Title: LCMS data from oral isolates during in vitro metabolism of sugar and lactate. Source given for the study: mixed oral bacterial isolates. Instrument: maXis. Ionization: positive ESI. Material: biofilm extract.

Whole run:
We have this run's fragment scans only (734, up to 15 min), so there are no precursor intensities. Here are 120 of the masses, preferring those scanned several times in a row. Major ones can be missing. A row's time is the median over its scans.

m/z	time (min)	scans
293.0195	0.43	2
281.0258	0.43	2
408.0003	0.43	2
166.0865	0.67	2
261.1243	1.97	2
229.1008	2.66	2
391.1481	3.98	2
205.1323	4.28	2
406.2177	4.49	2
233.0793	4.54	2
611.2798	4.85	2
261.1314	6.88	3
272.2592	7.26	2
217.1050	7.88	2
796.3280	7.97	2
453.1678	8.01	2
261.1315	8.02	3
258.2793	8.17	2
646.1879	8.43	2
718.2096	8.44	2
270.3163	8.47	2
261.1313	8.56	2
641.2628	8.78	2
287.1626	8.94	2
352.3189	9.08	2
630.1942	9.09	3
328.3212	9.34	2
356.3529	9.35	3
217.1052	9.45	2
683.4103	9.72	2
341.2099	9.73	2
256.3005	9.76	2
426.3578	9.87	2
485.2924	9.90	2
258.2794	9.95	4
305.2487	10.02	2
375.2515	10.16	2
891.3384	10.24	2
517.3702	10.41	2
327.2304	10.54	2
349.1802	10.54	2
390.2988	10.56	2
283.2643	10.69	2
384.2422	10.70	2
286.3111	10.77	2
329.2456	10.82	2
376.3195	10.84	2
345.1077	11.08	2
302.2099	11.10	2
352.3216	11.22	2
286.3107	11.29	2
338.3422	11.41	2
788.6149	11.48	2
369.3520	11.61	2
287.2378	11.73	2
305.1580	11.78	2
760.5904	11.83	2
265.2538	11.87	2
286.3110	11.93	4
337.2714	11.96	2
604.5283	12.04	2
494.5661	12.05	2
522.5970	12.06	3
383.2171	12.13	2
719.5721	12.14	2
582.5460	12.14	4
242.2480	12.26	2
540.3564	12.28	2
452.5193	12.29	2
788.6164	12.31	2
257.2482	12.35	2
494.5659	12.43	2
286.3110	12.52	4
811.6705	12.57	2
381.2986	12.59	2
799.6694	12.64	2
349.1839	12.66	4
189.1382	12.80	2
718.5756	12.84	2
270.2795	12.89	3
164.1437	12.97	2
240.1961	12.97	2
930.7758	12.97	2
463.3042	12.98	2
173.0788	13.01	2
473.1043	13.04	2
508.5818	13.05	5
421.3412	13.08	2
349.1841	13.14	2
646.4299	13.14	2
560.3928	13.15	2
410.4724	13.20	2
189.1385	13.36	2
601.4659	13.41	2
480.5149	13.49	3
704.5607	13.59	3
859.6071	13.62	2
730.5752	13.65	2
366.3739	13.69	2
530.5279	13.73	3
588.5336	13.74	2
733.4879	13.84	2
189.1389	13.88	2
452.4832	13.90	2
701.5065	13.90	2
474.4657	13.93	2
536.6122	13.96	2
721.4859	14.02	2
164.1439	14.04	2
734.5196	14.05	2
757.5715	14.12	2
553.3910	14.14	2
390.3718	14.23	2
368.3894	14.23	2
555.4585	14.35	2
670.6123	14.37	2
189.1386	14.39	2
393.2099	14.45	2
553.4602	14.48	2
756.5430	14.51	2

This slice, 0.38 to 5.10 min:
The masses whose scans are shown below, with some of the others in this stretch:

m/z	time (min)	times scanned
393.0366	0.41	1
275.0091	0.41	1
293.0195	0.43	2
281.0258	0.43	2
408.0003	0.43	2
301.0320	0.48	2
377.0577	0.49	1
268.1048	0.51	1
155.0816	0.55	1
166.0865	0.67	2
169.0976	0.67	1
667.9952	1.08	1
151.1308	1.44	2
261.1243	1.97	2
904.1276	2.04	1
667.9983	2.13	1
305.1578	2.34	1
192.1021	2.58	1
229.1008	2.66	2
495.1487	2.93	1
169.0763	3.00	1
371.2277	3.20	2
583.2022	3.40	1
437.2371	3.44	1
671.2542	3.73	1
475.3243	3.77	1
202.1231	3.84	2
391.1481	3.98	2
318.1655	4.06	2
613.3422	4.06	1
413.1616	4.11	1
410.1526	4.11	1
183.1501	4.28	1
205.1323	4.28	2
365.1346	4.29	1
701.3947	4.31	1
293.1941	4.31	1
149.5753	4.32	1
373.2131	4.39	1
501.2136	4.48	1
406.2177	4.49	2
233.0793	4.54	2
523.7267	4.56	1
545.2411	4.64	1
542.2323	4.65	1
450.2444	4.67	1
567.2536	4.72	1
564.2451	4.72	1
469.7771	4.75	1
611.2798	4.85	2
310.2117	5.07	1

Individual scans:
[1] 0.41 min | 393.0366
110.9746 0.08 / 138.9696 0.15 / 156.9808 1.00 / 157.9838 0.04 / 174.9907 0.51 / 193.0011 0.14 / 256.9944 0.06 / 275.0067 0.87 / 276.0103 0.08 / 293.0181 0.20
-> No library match. Ranked ion formulas (unconfirmed): C10H19O12P2+, score 0.25; C11H13N4O10S+, score 0.20.

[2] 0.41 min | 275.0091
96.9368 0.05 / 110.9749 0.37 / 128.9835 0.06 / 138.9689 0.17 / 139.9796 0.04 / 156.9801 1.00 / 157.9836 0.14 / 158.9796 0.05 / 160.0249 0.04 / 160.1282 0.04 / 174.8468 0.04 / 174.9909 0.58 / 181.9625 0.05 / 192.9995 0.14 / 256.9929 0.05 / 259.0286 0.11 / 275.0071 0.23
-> Likely metal adduct ion.

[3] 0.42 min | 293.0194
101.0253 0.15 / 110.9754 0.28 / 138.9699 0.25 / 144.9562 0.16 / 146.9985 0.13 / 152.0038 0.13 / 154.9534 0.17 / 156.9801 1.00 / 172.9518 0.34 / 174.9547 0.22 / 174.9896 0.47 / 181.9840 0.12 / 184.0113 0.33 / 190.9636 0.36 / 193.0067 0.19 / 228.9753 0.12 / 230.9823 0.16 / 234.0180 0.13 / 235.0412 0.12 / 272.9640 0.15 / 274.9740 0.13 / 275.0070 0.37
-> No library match. Ranked ion formulas (unconfirmed): C7H9N4O7S+, score 0.17. Precursor loses H2O to 275.0070.

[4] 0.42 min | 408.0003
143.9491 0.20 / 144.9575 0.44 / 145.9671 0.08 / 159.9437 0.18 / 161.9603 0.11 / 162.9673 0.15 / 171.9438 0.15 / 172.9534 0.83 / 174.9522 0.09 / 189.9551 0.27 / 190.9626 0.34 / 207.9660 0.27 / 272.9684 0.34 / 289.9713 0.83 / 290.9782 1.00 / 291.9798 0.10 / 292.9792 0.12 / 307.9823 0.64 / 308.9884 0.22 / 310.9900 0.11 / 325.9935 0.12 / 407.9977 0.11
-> Likely inorganic or metal-containing ion.

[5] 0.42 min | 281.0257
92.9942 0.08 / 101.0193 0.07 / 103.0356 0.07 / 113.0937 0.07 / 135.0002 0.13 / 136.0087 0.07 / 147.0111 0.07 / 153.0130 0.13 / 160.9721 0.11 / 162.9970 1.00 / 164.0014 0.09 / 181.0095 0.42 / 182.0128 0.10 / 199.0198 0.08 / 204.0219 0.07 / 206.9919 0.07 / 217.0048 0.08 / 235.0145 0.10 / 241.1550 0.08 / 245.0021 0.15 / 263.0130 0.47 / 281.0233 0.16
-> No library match. Formula: undetermined. Precursor loses H2O to 263.0130, 2 H2O to 245.0021.

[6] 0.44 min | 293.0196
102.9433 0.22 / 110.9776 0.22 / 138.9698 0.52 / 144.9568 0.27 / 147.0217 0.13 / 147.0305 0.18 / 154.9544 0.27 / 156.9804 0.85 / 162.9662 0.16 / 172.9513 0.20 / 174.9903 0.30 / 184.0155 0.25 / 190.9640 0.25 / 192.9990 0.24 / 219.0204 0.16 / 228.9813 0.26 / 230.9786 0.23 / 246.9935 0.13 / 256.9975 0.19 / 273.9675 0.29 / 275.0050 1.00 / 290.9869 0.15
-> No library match. Ranked ion formulas (unconfirmed): C7H9N4O7S+, score 0.19. Precursor loses H2O to 275.0050, 2 H2O to 256.9975.

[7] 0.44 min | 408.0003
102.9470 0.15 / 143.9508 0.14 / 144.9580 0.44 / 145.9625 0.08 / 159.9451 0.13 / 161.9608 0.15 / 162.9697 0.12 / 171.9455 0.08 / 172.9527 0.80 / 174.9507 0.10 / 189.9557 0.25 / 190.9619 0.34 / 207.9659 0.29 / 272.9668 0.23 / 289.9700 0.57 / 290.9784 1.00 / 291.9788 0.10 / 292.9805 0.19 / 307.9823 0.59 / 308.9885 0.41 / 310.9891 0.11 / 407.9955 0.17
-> Likely inorganic or metal-containing ion.

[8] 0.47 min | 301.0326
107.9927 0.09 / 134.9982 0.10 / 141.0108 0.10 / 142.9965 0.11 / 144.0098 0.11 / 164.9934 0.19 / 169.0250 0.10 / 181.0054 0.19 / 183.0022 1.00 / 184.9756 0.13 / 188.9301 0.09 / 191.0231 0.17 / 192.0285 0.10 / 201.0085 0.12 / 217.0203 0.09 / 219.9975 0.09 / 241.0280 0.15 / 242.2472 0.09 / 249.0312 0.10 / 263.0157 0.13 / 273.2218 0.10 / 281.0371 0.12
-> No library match. Ranked ion formulas (unconfirmed): C11H13N2O4S2+, score 0.39. Low-mass fragments fit 142.9965 C5H3O5+.

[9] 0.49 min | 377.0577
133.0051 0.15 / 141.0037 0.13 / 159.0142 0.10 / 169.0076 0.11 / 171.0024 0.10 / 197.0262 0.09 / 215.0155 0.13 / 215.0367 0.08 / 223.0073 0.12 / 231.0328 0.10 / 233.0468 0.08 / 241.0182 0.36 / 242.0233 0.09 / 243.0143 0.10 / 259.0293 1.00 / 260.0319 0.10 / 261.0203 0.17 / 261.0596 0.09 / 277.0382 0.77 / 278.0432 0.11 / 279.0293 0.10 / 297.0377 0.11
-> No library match. Ranked ion formulas (unconfirmed): C15H13N4O6S+, score 0.09.

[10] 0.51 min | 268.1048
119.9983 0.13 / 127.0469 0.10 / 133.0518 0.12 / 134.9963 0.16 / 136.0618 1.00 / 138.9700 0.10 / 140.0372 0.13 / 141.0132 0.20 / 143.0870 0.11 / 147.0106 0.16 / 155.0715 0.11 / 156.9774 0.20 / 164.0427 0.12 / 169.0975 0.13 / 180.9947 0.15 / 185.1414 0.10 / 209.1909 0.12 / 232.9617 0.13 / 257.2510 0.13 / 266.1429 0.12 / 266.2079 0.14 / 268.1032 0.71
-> Ion formula C10H14N5O4+; adduct and structure open. This scan alone may not settle the call.

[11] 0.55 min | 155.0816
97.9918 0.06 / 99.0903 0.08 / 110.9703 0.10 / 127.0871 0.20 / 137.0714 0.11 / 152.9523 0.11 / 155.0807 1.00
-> Likely formula C7H10N2O2 ([M+H]+, ion C7H11N2O2+).
Chance of each structure for C7H10N2O2 [M+H]+:
4-methyl-4,7-diazaspiro[2.5]octane-5,8-dione, CN1C(=O)CNC(=O)C12CC2, p=0.10
3-ethylidene-6-methylpiperazine-2,5-dione, CC=C1NC(=O)C(C)NC1=O, p=0.06
1-prop-2-enylpiperazine-2,5-dione, C=CCN1CC(=O)NCC1=O, p=0.05
not listed, p=0.79
Fragment ions:
155.0807 C7H11N2O2+ precursor
137.0714 C7H9N2O+
127.0871 C6H11N2O+
99.0903 C5H11N2+

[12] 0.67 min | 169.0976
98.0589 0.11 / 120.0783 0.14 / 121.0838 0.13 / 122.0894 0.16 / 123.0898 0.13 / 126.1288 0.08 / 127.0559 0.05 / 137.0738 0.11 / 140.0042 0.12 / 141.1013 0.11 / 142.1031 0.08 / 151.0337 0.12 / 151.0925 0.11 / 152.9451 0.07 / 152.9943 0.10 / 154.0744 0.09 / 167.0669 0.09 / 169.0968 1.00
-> Best ion formula, uncertain: C8H13N2O2+. This scan alone may not settle the call.

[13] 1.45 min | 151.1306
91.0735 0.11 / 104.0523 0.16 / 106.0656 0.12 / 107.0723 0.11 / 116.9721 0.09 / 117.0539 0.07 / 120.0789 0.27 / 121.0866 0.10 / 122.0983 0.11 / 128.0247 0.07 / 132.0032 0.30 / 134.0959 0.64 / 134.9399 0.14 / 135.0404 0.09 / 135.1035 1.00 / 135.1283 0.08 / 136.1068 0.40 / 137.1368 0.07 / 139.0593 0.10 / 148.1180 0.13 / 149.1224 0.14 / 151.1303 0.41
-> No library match. Formula: undetermined. Low-mass fragments fit 91.0735 C4H11O2+.

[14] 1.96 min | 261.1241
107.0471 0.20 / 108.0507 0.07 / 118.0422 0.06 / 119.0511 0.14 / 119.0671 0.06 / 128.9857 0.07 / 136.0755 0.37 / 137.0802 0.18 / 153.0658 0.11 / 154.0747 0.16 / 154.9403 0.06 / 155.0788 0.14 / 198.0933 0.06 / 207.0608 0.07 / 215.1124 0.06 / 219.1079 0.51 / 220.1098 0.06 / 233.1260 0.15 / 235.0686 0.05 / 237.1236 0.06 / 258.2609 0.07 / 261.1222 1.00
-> Ion formula C14H17N2O3+; adduct and structure open.

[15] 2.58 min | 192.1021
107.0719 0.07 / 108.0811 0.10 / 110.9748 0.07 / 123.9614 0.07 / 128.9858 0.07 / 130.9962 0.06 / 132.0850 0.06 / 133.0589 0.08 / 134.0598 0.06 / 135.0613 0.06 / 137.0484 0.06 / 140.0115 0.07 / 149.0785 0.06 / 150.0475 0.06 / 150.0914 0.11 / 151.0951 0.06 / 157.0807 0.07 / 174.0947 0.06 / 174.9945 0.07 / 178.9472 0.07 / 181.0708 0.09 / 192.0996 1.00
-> Best ion formula, uncertain: C11H14NO2+.

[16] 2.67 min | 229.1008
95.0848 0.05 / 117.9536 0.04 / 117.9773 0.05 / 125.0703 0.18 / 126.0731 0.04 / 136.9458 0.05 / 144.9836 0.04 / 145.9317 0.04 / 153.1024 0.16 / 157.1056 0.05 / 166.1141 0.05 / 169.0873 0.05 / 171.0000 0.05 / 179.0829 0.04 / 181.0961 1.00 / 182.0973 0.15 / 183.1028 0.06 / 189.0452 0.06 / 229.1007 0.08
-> [M+H]+ of C10H16N2O2S; a weak lead is cyclo(methionylpropyl), CSCCC1NC(=O)C2CCCN2C1=O or something close to it. This scan alone may not settle the call.
Fragment ions:
229.1007 C10H17N2O2S+ precursor
181.0961 C9H13N2O2+
157.1056 C9H17S+
153.1024 C8H13N2O+
125.0703 C6H9N2O+
95.0848 C7H11+

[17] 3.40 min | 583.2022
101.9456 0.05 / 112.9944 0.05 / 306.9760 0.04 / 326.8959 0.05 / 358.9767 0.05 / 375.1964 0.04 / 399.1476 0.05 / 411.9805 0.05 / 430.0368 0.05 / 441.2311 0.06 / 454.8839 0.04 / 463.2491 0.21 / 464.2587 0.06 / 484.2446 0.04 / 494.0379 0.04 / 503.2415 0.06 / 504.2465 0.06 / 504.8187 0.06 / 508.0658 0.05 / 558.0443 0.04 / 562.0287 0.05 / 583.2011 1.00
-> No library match. Ranked ion formulas (unconfirmed): C27H36N4NaO5S2+, score 0.10.

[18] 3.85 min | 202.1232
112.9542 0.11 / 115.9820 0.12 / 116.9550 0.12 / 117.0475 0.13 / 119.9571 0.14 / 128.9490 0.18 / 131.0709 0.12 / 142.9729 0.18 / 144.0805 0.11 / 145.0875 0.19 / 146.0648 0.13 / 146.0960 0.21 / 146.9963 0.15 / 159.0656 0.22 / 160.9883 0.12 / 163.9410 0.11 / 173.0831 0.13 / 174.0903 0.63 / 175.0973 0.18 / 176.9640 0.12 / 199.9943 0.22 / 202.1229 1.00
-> Likely formula C13H15NO ([M+H]+, ion C13H16NO+).

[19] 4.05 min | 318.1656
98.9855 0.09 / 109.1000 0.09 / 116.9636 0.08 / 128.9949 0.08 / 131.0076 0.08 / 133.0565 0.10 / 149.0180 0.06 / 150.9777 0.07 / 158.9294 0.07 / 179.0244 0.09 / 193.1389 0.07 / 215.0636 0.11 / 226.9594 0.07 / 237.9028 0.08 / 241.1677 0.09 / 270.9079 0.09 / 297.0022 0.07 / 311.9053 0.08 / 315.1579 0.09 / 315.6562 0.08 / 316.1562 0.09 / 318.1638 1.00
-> Best ion formula, uncertain: C19H25ClNO+.

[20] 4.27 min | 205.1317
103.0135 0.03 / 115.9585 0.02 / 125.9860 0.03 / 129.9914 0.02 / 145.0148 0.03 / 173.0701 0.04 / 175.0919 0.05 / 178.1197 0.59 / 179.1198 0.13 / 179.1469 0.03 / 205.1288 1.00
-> Ion formula C10H18N2NaO+; adduct and structure open. This scan alone may not settle the call.
Fragment ions:
205.1288 C10H18N2NaO+ precursor
178.1197 C9H17NNaO+
103.0135 C5H4NaO+

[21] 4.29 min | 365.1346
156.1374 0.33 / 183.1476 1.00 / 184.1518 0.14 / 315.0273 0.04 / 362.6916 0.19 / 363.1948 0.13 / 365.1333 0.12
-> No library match. Ranked ion formulas (unconfirmed): C17H21N2O7+, score 0.15.

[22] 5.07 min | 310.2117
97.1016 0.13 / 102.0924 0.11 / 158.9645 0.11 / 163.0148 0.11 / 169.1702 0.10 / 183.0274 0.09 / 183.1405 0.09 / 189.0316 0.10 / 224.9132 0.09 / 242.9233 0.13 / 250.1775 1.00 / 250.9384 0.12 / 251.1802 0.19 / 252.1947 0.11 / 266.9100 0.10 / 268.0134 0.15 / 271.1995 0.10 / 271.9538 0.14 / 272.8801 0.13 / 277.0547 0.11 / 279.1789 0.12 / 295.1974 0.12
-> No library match. Formula: undetermined. Low-mass fragments fit 169.1702 C10H21N2+, 97.1016 C7H13+.

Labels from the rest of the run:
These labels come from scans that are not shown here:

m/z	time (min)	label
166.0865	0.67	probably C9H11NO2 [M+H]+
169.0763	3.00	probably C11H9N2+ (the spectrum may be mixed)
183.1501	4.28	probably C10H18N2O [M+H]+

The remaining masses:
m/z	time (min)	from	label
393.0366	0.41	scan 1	unknown
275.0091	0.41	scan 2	probably a metal adduct ion
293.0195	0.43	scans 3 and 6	unknown
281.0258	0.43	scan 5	unknown
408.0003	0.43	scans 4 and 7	probably an inorganic or metal-containing ion
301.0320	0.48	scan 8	unknown
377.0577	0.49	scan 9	unknown
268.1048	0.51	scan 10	probably C10H14N5O4+
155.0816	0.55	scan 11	probably C7H10N2O2 [M+H]+
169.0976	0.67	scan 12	tentatively C8H13N2O2+
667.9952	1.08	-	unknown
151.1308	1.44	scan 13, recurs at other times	unknown (perhaps background, or a peak's tail)
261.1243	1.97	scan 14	probably C14H17N2O3+
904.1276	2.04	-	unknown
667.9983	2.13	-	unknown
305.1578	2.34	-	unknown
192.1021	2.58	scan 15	tentatively C11H14NO2+
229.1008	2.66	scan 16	tentatively cyclo(methionylpropyl) or an isomer, C10H16N2O2S [M+H]+
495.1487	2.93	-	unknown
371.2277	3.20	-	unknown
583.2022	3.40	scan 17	unknown
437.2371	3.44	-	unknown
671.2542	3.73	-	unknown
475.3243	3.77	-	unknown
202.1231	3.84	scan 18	probably C13H15NO [M+H]+
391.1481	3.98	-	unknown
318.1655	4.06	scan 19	tentatively C19H25ClNO+, in a PEG-type series, so probably a contaminant
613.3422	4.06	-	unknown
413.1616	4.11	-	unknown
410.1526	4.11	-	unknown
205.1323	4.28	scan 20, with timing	probably [M+Na]+ of the molecule that gives 183.1501 (C10H18N2O)
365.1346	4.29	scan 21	unknown
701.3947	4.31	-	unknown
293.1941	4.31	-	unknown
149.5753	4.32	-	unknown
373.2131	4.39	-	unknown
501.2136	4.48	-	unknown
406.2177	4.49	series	likely a PEG-type polymer or detergent, one of a series 44.026 Da apart in neutral mass
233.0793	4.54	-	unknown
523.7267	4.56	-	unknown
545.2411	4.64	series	likely a PEG-type polymer or detergent, one of a series 44.026 Da apart in neutral mass
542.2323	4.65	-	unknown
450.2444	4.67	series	likely a PEG-type polymer or detergent, one of a series 44.026 Da apart in neutral mass
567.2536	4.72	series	likely a PEG-type polymer or detergent, one of a series 44.026 Da apart in neutral mass
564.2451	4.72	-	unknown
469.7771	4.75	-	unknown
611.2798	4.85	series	likely a PEG-type polymer or detergent, one of a series 44.026 Da apart in neutral mass
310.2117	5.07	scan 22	unknown

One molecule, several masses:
- At 4.28 min, 2 masses probably come from one molecule, C10H18N2O: 183.1501 [M+H]+ and 205.1323 [M+Na]+.